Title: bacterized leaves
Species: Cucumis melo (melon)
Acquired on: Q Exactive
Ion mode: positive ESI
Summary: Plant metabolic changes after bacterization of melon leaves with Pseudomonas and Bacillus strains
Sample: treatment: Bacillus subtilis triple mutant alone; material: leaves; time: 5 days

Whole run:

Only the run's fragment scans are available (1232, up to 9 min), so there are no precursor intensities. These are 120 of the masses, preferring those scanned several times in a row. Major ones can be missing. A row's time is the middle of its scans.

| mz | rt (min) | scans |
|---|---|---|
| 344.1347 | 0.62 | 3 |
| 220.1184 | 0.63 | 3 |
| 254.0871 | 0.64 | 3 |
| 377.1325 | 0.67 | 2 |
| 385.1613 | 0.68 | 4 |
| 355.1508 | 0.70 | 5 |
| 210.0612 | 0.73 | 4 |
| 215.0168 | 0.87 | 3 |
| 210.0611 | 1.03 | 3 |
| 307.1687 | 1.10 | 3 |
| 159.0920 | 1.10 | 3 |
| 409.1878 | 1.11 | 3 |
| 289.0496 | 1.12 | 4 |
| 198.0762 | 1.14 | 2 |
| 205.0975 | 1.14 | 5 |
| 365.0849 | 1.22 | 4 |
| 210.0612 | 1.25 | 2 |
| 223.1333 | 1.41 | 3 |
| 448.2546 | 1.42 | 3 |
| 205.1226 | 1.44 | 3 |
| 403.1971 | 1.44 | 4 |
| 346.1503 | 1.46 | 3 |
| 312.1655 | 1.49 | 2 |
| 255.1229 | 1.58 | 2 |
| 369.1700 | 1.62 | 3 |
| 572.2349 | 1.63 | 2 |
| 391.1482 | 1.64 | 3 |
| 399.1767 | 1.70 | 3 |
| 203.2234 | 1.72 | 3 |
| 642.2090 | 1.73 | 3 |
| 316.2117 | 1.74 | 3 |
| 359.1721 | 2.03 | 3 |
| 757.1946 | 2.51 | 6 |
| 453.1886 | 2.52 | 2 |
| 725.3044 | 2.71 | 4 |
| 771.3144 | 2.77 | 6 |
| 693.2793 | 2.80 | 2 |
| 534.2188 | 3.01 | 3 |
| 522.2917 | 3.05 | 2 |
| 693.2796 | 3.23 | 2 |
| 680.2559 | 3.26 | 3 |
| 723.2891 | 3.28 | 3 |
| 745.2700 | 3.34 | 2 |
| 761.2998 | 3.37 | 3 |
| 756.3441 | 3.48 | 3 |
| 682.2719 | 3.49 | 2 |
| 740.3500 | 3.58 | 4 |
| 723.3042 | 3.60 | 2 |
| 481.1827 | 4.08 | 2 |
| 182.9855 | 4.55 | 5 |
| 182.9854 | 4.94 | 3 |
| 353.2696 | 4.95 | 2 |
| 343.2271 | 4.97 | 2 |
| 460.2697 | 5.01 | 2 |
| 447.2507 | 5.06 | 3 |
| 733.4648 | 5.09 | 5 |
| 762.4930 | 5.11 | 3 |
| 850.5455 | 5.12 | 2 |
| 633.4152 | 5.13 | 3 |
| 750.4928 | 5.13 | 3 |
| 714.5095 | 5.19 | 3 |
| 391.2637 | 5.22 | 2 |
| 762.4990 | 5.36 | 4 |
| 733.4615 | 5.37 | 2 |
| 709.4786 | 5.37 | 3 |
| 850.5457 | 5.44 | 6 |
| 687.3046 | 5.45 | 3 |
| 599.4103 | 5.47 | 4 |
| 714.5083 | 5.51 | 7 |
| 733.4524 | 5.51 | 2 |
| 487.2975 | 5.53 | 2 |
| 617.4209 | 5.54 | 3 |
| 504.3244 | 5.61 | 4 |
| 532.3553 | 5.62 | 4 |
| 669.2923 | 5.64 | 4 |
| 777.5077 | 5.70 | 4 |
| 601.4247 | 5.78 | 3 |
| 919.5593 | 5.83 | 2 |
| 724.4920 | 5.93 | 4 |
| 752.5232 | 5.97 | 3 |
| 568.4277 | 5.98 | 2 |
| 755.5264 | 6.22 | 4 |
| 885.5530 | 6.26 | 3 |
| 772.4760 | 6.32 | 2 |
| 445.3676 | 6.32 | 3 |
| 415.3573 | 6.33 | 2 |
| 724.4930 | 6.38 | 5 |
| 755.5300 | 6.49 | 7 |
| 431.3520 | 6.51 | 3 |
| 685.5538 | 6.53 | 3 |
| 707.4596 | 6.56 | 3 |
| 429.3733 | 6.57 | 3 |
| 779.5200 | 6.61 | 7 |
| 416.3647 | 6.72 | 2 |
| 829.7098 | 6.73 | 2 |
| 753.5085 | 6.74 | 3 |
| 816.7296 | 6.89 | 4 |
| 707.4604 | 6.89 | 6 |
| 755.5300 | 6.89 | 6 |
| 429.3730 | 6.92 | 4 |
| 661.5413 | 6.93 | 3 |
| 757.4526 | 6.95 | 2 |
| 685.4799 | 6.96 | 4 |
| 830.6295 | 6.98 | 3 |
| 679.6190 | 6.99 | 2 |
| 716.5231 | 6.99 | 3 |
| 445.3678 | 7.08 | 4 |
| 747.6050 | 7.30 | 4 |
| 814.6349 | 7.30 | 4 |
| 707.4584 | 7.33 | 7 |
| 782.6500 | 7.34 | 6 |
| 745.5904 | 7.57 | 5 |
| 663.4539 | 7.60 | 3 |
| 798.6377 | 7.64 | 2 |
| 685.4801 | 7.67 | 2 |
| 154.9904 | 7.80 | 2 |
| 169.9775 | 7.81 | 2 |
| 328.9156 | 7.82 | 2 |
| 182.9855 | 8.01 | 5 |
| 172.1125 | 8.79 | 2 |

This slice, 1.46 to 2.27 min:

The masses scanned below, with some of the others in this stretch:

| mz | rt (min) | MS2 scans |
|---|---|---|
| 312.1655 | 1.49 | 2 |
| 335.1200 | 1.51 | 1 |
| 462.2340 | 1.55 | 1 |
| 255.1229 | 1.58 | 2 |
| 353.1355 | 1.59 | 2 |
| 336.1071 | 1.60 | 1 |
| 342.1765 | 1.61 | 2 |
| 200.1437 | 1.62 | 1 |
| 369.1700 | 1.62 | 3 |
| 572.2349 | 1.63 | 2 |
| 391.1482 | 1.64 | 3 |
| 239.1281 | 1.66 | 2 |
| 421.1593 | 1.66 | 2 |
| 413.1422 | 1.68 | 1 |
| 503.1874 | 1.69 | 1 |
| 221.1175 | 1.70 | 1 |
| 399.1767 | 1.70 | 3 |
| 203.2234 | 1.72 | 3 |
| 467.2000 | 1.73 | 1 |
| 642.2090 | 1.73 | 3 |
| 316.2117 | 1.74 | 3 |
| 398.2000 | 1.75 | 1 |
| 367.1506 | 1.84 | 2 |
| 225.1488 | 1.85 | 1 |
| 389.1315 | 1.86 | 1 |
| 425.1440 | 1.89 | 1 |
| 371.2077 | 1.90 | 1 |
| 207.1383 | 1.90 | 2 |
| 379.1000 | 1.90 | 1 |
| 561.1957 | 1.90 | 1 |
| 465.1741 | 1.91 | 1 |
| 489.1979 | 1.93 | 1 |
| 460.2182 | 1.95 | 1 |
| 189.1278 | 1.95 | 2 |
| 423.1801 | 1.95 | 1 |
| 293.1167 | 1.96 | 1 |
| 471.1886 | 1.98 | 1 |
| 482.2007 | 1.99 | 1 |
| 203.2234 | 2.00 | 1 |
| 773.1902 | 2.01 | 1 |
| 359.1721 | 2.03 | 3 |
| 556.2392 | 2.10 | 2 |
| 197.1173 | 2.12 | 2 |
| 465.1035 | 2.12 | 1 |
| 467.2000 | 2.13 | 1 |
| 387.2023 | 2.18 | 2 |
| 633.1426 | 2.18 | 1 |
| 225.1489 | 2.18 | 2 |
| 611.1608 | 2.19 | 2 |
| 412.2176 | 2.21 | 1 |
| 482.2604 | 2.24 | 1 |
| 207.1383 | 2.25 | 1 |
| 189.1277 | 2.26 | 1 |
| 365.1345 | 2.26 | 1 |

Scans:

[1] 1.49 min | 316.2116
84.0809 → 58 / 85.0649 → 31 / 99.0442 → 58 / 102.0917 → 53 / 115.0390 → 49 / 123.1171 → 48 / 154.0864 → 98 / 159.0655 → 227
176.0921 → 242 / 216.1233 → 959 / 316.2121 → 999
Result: Tentatively COC(=O)CCC(=O)OCCN1C(C)(C)CC(O)CC1(C)C (C16H29NO5, [M+H]+).
Peak formulas, by exact mass:
316.2121 = precursor
216.1233 = C10H18NO4+
176.0921 = C7H14NO4+
159.0655 = C7H11O4+
154.0864 = C8H12NO2+
123.1171 = C9H15+
115.0390 = C5H7O3+
102.0917 = C5H12NO+
99.0442 = C5H7O2+
84.0809 = C5H10N+
Possible structures for C16H29NO5 [M+H]+ (probability):
COC(=O)CCC(=O)OCCN1C(C)(C)CC(O)CC1(C)C (0.66)
C=C(CC(=O)OC)OOCCN1C(C)(C)CC(O)CC1(C)C (0.06)
COC(=O)CCC(=O)OCCN1C(C)(C)CCC(O)C1(C)C (0.03)
other (0.25)

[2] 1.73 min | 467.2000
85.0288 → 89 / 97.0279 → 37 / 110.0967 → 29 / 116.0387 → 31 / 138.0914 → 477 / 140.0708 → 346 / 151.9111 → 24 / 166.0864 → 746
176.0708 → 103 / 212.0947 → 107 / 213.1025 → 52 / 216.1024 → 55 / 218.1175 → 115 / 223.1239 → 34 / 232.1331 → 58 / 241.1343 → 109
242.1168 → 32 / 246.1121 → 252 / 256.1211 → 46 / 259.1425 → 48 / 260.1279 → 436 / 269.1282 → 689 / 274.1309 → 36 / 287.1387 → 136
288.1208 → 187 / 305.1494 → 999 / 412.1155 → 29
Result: Tentative composition C22H31N2O9+.
Peak formulas, by exact mass:
305.1494 = C16H21N2O4+
288.1208 = C13H20O7+•
287.1387 = C16H19N2O3+
269.1282 = C16H17N2O2+
260.1279 = C15H18NO3+
246.1121 = C14H16NO3+
241.1343 = C15H17N2O+
232.1331 = C14H18NO2+
218.1175 = C13H16NO2+
216.1024 = C13H14NO2+
213.1025 = C13H13N2O+
212.0947 = C13H12N2O+•
176.0708 = C10H10NO2+
166.0864 = C9H12NO2+
140.0708 = C7H10NO2+
138.0914 = C8H12NO+
85.0288 = C4H5O2+

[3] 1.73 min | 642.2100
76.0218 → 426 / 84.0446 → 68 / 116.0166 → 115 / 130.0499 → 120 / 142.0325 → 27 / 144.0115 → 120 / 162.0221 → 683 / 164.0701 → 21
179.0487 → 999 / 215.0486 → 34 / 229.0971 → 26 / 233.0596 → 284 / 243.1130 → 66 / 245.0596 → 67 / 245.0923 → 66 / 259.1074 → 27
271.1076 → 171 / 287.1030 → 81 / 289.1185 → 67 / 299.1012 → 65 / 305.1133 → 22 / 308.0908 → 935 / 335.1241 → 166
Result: Tentative composition C26H36N5O12S+. Class: Carboxylic acids and derivatives.
Peak formulas, by exact mass:
162.0221 = C5H8NO3S+
144.0115 = C5H6NO2S+
130.0499 = C5H8NO3+
116.0166 = C4H6NOS+
84.0446 = C4H6NO+
76.0218 = C2H6NS+

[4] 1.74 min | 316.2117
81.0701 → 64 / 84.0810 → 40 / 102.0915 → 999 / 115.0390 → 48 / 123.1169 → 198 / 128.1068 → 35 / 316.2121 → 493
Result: Ion C16H30NO5+, likely [M+H]+ of C16H29NO5; structure open. Class: Fatty Acyls.
Peak formulas, by exact mass:
316.2121 = precursor
123.1169 = C9H15+
115.0390 = C5H7O3+
102.0915 = C5H12NO+
81.0701 = C6H9+
Possible structures for C16H29NO5 [M+H]+ (probability):
COC(=O)CCC(=O)OCCN1C(C)(C)CC(O)CC1(C)C (0.11)
CC1(C)CC(OC(=O)CCCC(=O)O)CC(C)(C)N1CCO (in silico) (0.03)
COC(=O)CCC(=O)OC1CC(C)(C)N(CCO)C(C)(C)C1 (in silico) (0.03)
other (0.83)

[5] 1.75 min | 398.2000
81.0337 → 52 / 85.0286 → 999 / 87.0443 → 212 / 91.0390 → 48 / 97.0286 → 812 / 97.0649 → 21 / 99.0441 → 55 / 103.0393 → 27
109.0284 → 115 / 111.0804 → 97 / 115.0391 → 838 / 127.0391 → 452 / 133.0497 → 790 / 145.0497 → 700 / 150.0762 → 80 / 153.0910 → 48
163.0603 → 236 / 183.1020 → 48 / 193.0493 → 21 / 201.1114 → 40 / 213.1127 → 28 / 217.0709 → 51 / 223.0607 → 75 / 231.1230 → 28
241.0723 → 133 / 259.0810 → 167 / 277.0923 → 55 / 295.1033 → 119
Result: Tentatively C=C(C)CCOC1OC(COC2OCC(O)C(O)C2O)C(O)C(O)C1O or a related isomer (C16H28O10, [M+NH4]+). Class: Fatty Acyls.
Peak formulas, by exact mass:
295.1033 = C11H19O9+
217.0709 = C9H13O6+
201.1114 = C10H17O4+
183.1020 = C10H15O3+
163.0603 = C6H11O5+
153.0910 = C9H13O2+
150.0762 = C5H12NO4+
145.0497 = C6H9O4+
133.0497 = C5H9O4+
127.0391 = C6H7O3+
115.0391 = C5H7O3+
111.0804 = C7H11O+
109.0284 = C6H5O2+
99.0441 = C5H7O2+
97.0286 = C5H5O2+
91.0390 = C3H7O3+
87.0443 = C4H7O2+
85.0286 = C4H5O2+
81.0337 = C5H5O+
Possible structures for C16H28O10 [M+NH4]+ (probability):
C=C(C)CCOC1OC(COC2OCC(O)C(O)C2O)C(O)C(O)C1O (0.08)
C=C(C)CCOC1OC(COC2OC(CO)C(O)C2O)C(O)C(O)C1O (0.05)
CCC=CCOC1OC(COC2OCC(O)C(O)C2O)C(O)C(O)C1O (0.05)
other (0.82)

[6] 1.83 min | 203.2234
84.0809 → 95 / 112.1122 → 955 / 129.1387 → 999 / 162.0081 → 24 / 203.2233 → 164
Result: Tentatively Spermine, NCCCNCCCCNCCCN (C10H26N4, [M+H]+). Class: Organonitrogen compounds.
Peak formulas, by exact mass:
203.2233 = precursor
129.1387 = C7H17N2+ loss of C3H10N2
84.0809 = C5H10N+
Possible structures for C10H26N4 [M+H]+ (probability):
Spermine, NCCCNCCCCNCCCN (0.50)
other (0.50)

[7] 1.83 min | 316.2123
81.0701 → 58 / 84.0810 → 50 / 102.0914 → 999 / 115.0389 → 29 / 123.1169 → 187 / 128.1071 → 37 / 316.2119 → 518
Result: Ion C16H30NO5+, likely [M+H]+ of C16H29NO5; structure open.
Peak formulas, by exact mass:
316.2119 = precursor
123.1169 = C9H15+
102.0914 = C5H12NO+
84.0810 = C5H10N+
81.0701 = C6H9+
Possible structures for C16H29NO5 [M+H]+ (probability):
COC(=O)CCC(=O)OCCN1C(C)(C)CC(O)CC1(C)C (0.11)
CC1(C)CC(OC(=O)CCCC(=O)O)CC(C)(C)N1CCO (in silico) (0.03)
COC(=O)CCC(=O)OC1CC(C)(C)N(CCO)C(C)(C)C1 (in silico) (0.03)
other (0.83)

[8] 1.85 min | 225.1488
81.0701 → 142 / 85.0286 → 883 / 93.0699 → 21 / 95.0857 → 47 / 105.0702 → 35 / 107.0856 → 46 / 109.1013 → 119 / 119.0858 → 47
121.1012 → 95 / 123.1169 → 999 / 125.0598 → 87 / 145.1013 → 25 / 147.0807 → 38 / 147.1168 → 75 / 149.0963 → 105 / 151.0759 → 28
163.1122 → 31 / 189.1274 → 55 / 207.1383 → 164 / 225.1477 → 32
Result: The ion is C13H21O3+.
Peak formulas, by exact mass:
225.1477 = precursor
207.1383 = C13H19O2+ loss of H2O
189.1274 = C13H17O+ loss of 2 H2O
149.0963 = C10H13O+ loss of C3H8O2
147.1168 = C11H15+ loss of C2H6O3
125.0598 = C7H9O2+
123.1169 = C9H15+
121.1012 = C9H13+
119.0858 = C9H11+
109.1013 = C8H13+
107.0856 = C8H11+
95.0857 = C7H11+
85.0286 = C4H5O2+
81.0701 = C6H9+

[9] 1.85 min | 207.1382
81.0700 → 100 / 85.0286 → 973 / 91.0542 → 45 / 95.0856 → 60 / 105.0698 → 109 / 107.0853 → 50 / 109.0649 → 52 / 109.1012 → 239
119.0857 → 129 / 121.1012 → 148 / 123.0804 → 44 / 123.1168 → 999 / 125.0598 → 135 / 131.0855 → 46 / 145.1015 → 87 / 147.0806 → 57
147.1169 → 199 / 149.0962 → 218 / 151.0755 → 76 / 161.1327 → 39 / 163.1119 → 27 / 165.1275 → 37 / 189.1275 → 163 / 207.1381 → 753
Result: The ion is C13H19O2+.
Peak formulas, by exact mass:
207.1381 = precursor
189.1275 = C13H17O+ loss of H2O
151.0755 = C9H11O2+ loss of C4H8
149.0962 = C10H13O+ loss of C3H6O
147.1169 = C11H15+ loss of C2H4O2
147.0806 = C10H11O+ loss of C3H8O
145.1015 = C11H13+ loss of C2H6O2
131.0855 = C10H11+ loss of C3H8O2
125.0598 = C7H9O2+ loss of C6H10
123.1168 = C9H15+ loss of C4H4O2
123.0804 = C8H11O+ loss of C5H8O
121.1012 = C9H13+ loss of C4H6O2
119.0857 = C9H11+ loss of C4H8O2
109.1012 = C8H13+ loss of C5H6O2
109.0649 = C7H9O+ loss of C6H10O
107.0853 = C8H11+
105.0698 = C8H9+
95.0856 = C7H11+
91.0542 = C7H7+
85.0286 = C4H5O2+
81.0700 = C6H9+

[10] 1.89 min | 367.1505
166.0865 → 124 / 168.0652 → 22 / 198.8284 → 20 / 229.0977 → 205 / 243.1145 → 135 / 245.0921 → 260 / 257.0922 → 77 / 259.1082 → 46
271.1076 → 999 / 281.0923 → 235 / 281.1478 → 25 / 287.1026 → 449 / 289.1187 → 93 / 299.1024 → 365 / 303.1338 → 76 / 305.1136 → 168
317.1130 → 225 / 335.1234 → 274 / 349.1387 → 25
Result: Ion C17H23N2O7+, likely [M+H]+ of C17H22N2O7; structure open.
Peak formulas, by exact mass:
335.1234 = C16H19N2O6+ loss of CH4O
317.1130 = C16H17N2O5+
305.1136 = C15H17N2O5+ loss of C2H6O2
303.1338 = C16H19N2O4+ loss of CH2O2 + H2O
299.1024 = C16H15N2O4+
289.1187 = C15H17N2O4+ loss of C2H6O3
287.1026 = C15H15N2O4+
281.0923 = C16H13N2O3+
271.1076 = C15H15N2O3+
259.1082 = C14H15N2O3+
257.0922 = C14H13N2O3+
245.0921 = C13H13N2O3+
229.0977 = C13H13N2O2+
166.0865 = C9H12NO2+

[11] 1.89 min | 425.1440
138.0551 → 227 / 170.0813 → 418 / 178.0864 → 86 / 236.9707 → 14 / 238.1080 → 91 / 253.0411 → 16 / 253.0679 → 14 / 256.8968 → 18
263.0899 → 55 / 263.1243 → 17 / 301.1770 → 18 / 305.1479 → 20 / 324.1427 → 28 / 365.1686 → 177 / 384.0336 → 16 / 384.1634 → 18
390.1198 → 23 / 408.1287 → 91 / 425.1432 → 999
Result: Mass differences fit C6H10O5 to 263.0899. Formula candidates: C14H26N4O9P+, score 0.12.

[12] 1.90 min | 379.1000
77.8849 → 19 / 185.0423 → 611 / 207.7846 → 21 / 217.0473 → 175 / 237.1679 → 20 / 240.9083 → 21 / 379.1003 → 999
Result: Ion C16H20NaO9+, likely [M+Na]+ of C16H20O9; structure open.
Peak formulas, by exact mass:
379.1003 = precursor
217.0473 = C10H10NaO4+
185.0423 = C6H10NaO5+

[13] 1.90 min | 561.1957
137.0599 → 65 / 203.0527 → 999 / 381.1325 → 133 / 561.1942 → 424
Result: [M+Na]+ of C26H34O12; probably Tanegoside (Not validated), COc1cc(C2OCC(C(OC3OC(CO)C(O)C(O)C3O)c3ccc(O)c(OC)c3)C2CO)ccc1O or a near isomer.
Peak formulas, by exact mass:
561.1942 = precursor
381.1325 = C20H22NaO6+
203.0527 = C6H12NaO6+
137.0599 = C8H9O2+
Possible structures for C26H34O12 [M+Na]+ (probability):
Tanegoside (Not validated), COc1cc(C2OCC(C(OC3OC(CO)C(O)C(O)C3O)c3ccc(O)c(OC)c3)C2CO)ccc1O (0.18)
other (0.82)

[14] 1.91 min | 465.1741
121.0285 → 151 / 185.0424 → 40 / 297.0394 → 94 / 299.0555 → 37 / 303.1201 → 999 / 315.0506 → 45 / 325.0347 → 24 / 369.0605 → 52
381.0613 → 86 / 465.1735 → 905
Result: Tentative composition C21H30NaO10+.
Peak formulas, by exact mass:
465.1735 = precursor
303.1201 = C15H20NaO5+
185.0424 = C6H10NaO5+
121.0285 = C7H5O2+

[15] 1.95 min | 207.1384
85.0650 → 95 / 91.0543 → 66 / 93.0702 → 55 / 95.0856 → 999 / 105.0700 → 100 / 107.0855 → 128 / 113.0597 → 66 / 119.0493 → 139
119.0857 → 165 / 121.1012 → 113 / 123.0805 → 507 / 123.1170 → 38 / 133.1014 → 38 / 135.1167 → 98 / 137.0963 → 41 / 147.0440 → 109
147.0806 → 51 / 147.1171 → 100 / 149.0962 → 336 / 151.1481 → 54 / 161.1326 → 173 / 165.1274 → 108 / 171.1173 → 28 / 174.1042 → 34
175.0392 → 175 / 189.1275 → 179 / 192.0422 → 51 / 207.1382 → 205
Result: The ion is C13H19O2+.
Peak formulas, by exact mass:
207.1382 = precursor
189.1275 = C13H17O+ loss of H2O
165.1274 = C11H17O+ loss of C2H2O
161.1326 = C12H17+ loss of CH2O2
151.1481 = C11H19+ loss of C2O2
149.0962 = C10H13O+ loss of C3H6O
147.1171 = C11H15+ loss of C2H4O2
147.0806 = C10H11O+ loss of C3H8O
137.0963 = C9H13O+ loss of C4H6O
135.1167 = C10H15+ loss of C3H4O2
123.0805 = C8H11O+ loss of C5H8O
121.1012 = C9H13+ loss of C4H6O2
119.0857 = C9H11+ loss of C4H8O2
119.0493 = C8H7O+ loss of C5H12O
113.0597 = C6H9O2+ loss of C7H10
107.0855 = C8H11+
105.0700 = C8H9+
95.0856 = C7H11+
93.0702 = C7H9+
91.0543 = C7H7+
85.0650 = C5H9O+
Possible structures for C13H18O2 [M+H]+ (probability):
4-Oxo-b-ionone, CC(=O)C=CC1=C(C)C(=O)CCC1(C)C (0.08)
3,5,5-trimethyl-4-[(E)-3-oxobut-1-enyl]cyclohex-2-en-1-one, CC(=O)C=CC1C(C)=CC(=O)CC1(C)C (0.05)
other (0.87)

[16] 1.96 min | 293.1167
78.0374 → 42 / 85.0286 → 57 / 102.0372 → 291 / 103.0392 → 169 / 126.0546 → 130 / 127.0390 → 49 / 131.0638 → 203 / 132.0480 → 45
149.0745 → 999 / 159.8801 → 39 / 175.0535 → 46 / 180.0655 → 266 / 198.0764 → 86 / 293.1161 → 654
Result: The ion is C11H21N2O5S+.
Peak formulas, by exact mass:
293.1161 = precursor
198.0764 = C9H12NO4+
180.0655 = C9H10NO3+
175.0535 = C6H11N2O2S+
149.0745 = C5H13N2OS+
132.0480 = C5H10NOS+
131.0638 = C5H11N2S+
127.0390 = C6H7O3+
126.0546 = C6H8NO2+
103.0392 = C4H7O3+
102.0372 = C4H8NS+
85.0286 = C4H5O2+
78.0374 = C2H8NS+

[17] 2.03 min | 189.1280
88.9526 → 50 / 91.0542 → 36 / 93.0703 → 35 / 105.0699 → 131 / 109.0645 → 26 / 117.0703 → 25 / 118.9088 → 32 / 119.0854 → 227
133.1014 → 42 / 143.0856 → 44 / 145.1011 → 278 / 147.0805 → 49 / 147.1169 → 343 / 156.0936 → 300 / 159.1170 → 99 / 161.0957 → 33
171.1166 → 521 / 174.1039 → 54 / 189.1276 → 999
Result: The ion is C13H17O+.
Peak formulas, by exact mass:
189.1276 = precursor
174.1039 = C12H14O+•
171.1166 = C13H15+ loss of H2O
161.0957 = C11H13O+ loss of C2H4
159.1170 = C12H15+ loss of CH2O
156.0936 = C12H12+•
147.1169 = C11H15+ loss of C2H2O
147.0805 = C10H11O+ loss of C3H6
145.1011 = C11H13+ loss of C2H4O
143.0856 = C11H11+ loss of C2H6O
133.1014 = C10H13+ loss of C3H4O
119.0854 = C9H11+ loss of C4H6O
117.0703 = C9H9+ loss of C4H8O
109.0645 = C7H9O+ loss of C6H8
105.0699 = C8H9+ loss of C5H8O
93.0703 = C7H9+ loss of C6H8O
91.0542 = C7H7+ loss of C6H10O

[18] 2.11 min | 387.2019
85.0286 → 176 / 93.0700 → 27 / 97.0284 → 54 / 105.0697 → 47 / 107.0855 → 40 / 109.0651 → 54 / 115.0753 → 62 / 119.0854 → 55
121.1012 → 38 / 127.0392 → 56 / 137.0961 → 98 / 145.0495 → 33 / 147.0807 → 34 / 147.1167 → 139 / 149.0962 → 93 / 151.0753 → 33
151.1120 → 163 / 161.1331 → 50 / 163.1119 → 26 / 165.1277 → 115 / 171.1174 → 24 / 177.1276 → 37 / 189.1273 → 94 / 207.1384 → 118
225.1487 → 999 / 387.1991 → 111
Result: Level 3: related to the [M+H]+ ion of Megastigm-5-en-4-one 9-glucoside, CC1=C(CCC(C)OC2OC(CO)C(O)C(O)C2O)C(C)(C)CCC1=O, with +O -H2 (+13.9793 Da). Formula C19H30O8, [M+H]+. The scaffold is a hypothesis.
Peak formulas, by exact mass:
387.1991 = precursor
225.1487 = C13H21O3+
207.1384 = C13H19O2+
189.1273 = C13H17O+
165.1277 = C11H17O+
163.1119 = C11H15O+
151.0753 = C9H11O2+
149.0962 = C10H13O+
147.1167 = C11H15+
147.0807 = C10H11O+
145.0495 = C6H9O4+
137.0961 = C9H13O+
127.0392 = C6H7O3+
121.1012 = C9H13+
119.0854 = C9H11+
109.0651 = C7H9O+
107.0855 = C8H11+
105.0697 = C8H9+
97.0284 = C5H5O2+
93.0700 = C7H9+
85.0286 = C4H5O2+

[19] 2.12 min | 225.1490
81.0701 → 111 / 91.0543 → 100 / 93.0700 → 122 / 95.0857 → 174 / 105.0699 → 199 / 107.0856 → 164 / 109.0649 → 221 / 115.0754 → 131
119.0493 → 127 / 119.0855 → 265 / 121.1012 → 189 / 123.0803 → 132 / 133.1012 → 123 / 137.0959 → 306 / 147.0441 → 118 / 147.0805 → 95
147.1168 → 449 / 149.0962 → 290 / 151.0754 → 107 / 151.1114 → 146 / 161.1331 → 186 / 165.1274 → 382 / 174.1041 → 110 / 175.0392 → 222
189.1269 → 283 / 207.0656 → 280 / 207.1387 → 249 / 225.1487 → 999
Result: The ion is C13H21O3+.
Peak formulas, by exact mass:
225.1487 = precursor
207.1387 = C13H19O2+ loss of H2O
189.1269 = C13H17O+ loss of 2 H2O
174.1041 = C12H14O+•
165.1274 = C11H17O+ loss of C2H4O2
161.1331 = C12H17+ loss of CH2O2 + H2O
151.1114 = C10H15O+ loss of C3H6O2
151.0754 = C9H11O2+ loss of C4H10O
149.0962 = C10H13O+ loss of C3H8O2
147.1168 = C11H15+ loss of C2H6O3
147.0805 = C10H11O+
137.0959 = C9H13O+ loss of C4H8O2
133.1012 = C10H13+ loss of C3H8O3
123.0803 = C8H11O+
121.1012 = C9H13+
119.0855 = C9H11+
119.0493 = C8H7O+
115.0754 = C6H11O2+
109.0649 = C7H9O+
107.0856 = C8H11+
105.0699 = C8H9+
95.0857 = C7H11+
93.0700 = C7H9+
91.0543 = C7H7+
81.0701 = C6H9+

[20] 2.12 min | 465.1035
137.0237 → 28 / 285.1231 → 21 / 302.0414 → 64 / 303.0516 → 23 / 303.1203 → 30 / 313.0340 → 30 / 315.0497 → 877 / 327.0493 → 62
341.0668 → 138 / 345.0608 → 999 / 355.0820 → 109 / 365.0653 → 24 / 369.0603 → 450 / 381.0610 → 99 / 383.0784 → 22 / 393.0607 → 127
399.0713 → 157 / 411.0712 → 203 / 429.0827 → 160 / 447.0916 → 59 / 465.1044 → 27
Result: The ion is C21H21O12+.
Peak formulas, by exact mass:
465.1044 = precursor
447.0916 = C21H19O11+ loss of H2O
429.0827 = C21H17O10+ loss of 2 H2O
411.0712 = C21H15O9+ loss of 3 H2O
399.0713 = C20H15O9+
393.0607 = C21H13O8+
381.0610 = C20H13O8+
369.0603 = C19H13O8+
355.0820 = C19H15O7+
345.0608 = C17H13O8+
341.0668 = C18H13O7+
327.0493 = C17H11O7+
315.0497 = C16H11O7+

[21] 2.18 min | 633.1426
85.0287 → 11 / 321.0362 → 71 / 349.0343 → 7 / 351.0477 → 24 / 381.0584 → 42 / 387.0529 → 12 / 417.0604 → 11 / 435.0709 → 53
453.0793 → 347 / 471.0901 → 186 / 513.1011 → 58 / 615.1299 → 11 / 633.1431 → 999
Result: Tentatively Lutonarin, O=c1cc(-c2ccc(O)c(O)c2)oc2cc(OC3OC(CO)C(O)C(O)C3O)c(C3OC(CO)C(O)C(O)C3O)c(O)c12 or a related isomer (C27H30O16, [M+Na]+). Class: Flavonoids.
Peak formulas, by exact mass:
633.1431 = precursor
471.0901 = C21H20NaO11+
453.0793 = C21H18NaO10+
435.0709 = C21H16NaO9+
381.0584 = C18H14NaO8+
351.0477 = C17H12NaO7+
321.0362 = C16H10NaO6+
Possible structures for C27H30O16 [M+Na]+ (probability):
Lutonarin, O=c1cc(-c2ccc(O)c(O)c2)oc2cc(OC3OC(CO)C(O)C(O)C3O)c(C3OC(CO)C(O)C(O)C3O)c(O)c12 (0.20)
Meloside L, O=c1cc(-c2ccc(O)c(O)c2)oc2cc(O)c(C3OC(CO)C(O)C(O)C3OC3OC(CO)C(O)C(O)C3O)c(O)c12 (0.06)
2''-O-Galactopyranosylorientin, O=c1cc(-c2ccc(O)c(O)c2)oc2c(C3OC(CO)C(O)C(O)C3OC3OC(CO)C(O)C(O)C3O)c(O)cc(O)c12 (0.04)
other (0.70)

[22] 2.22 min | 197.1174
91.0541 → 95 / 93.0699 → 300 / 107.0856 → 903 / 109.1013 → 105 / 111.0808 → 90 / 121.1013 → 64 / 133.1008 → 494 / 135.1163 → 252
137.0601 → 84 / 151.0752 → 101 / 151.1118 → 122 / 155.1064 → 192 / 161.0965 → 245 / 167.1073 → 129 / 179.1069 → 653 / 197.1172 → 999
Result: C11H16O3, [M+H]+: Loliolide or an isomer (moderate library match). CC12CC(O)CC(C)(C)C1=CC(=O)O2. Belongs to Organoheterocyclic compounds / Benzofurans.
Peak formulas, by exact mass:
197.1172 = precursor
179.1069 = C11H15O2+ loss of H2O
161.0965 = C11H13O+ loss of 2 H2O
151.1118 = C10H15O+ loss of CH2O2
151.0752 = C9H11O2+ loss of C2H6O
137.0601 = C8H9O2+ loss of C3H8O
135.1163 = C10H15+ loss of CH2O3
133.1008 = C10H13+ loss of CH2O2 + H2O
109.1013 = C8H13+ loss of C3H4O3
107.0856 = C8H11+ loss of C3H6O3
93.0699 = C7H9+
91.0541 = C7H7+

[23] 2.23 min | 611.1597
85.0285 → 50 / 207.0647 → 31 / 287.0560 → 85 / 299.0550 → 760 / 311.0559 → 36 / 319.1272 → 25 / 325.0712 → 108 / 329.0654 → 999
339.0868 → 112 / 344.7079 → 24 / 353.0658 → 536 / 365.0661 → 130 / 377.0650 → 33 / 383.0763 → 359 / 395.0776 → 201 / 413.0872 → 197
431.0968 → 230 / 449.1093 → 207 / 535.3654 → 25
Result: Elutes with scan 21, and together they fit one molecule, C27H30O16, as [M+Na]+ there and [M+H]+ here. So this ion is probably C27H31O16+.
Peak formulas, by exact mass:
449.1093 = C21H21O11+
431.0968 = C21H19O10+
413.0872 = C21H17O9+
383.0763 = C20H15O8+
353.0658 = C19H13O7+
339.0868 = C19H15O6+
329.0654 = C17H13O7+
325.0712 = C18H13O6+
299.0550 = C16H11O6+
287.0560 = C15H11O6+
85.0285 = C4H5O2+

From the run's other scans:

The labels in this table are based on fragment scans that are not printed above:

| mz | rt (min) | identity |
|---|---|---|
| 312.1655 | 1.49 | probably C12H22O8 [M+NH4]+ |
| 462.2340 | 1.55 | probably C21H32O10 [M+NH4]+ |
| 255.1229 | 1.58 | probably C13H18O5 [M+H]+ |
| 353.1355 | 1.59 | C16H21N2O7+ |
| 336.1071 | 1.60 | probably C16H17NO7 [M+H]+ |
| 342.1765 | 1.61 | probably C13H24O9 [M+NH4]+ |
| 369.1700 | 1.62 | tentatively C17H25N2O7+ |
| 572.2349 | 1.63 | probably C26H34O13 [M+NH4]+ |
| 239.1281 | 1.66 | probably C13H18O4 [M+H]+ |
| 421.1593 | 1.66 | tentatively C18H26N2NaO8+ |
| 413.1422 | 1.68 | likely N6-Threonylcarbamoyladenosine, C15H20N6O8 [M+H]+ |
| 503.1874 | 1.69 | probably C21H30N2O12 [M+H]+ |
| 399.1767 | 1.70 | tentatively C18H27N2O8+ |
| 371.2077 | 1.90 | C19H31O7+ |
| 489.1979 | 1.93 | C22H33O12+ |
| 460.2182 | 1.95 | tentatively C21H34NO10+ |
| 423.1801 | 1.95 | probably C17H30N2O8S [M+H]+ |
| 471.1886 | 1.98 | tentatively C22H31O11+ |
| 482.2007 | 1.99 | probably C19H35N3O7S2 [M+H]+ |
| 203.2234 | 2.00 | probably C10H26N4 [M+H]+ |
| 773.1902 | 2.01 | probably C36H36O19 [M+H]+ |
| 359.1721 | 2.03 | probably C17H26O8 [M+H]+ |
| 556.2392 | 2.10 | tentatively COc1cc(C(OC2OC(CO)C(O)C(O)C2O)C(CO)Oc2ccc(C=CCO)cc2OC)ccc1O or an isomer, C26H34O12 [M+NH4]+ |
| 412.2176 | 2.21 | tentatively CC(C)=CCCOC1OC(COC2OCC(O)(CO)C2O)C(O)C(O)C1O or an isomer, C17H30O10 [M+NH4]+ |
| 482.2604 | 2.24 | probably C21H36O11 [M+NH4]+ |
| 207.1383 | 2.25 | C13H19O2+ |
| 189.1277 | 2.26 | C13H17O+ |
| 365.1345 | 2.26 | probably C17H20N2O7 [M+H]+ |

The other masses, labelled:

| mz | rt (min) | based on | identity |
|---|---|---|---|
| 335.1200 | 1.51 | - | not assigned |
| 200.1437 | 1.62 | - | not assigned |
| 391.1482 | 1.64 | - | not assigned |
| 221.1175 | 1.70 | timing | probably [M+H-H2O]+ of the molecule that gives 239.1281 (C13H18O4) |
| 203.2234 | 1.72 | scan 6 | tentatively Spermine, C10H26N4 [M+H]+ |
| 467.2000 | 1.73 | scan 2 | tentatively C22H31N2O9+ |
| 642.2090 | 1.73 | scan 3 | tentatively C26H36N5O12S+ |
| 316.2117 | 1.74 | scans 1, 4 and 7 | tentatively COC(=O)CCC(=O)OCCN1C(C)(C)CC(O)CC1(C)C, C16H29NO5 [M+H]+, usually a lab contaminant |
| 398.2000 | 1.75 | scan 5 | tentatively C=C(C)CCOC1OC(COC2OCC(O)C(O)C2O)C(O)C(O)C1O or an isomer, C16H28O10 [M+NH4]+ |
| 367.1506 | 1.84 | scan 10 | probably C17H22N2O7 [M+H]+ |
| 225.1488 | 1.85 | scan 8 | C13H21O3+ |
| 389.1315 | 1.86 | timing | probably [M+Na]+ of the molecule that gives 367.1506 (C17H22N2O7) |
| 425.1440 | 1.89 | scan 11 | not assigned |
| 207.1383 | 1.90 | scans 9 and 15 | C13H19O2+ |
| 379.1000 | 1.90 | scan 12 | probably C16H20O9 [M+Na]+ |
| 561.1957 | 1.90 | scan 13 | likely Tanegoside (Not validated) or an isomer, C26H34O12 [M+Na]+ |
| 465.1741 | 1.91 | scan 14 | tentatively C21H30NaO10+ |
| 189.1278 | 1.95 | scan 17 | C13H17O+ |
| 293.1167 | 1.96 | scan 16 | C11H21N2O5S+ |
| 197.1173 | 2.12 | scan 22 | tentatively Loliolide or an isomer, C11H16O3 [M+H]+ |
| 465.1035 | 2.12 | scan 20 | C21H21O12+ |
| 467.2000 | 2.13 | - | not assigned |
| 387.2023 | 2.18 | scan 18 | probably C19H30O8 [M+H]+ |
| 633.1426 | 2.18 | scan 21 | tentatively Lutonarin or an isomer, C27H30O16 [M+Na]+ |
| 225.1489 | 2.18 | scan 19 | C13H21O3+ |
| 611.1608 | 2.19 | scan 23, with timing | probably [M+H]+ of the molecule that gives 633.1426 (tentatively Lutonarin or an isomer) |

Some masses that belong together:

- At 1.66 min, 2 masses probably come from one molecule, C13H18O4: 239.1281 [M+H]+ and 221.1175 [M+H-H2O]+.
- At 1.84 min, 2 masses probably come from one molecule, C17H22N2O7: 367.1506 [M+H]+ and 389.1315 [M+Na]+.
- At 2.18 min, 2 masses probably come from one molecule, tentatively Lutonarin or an isomer (C27H30O16): 633.1426 [M+Na]+ and 611.1608 [M+H]+.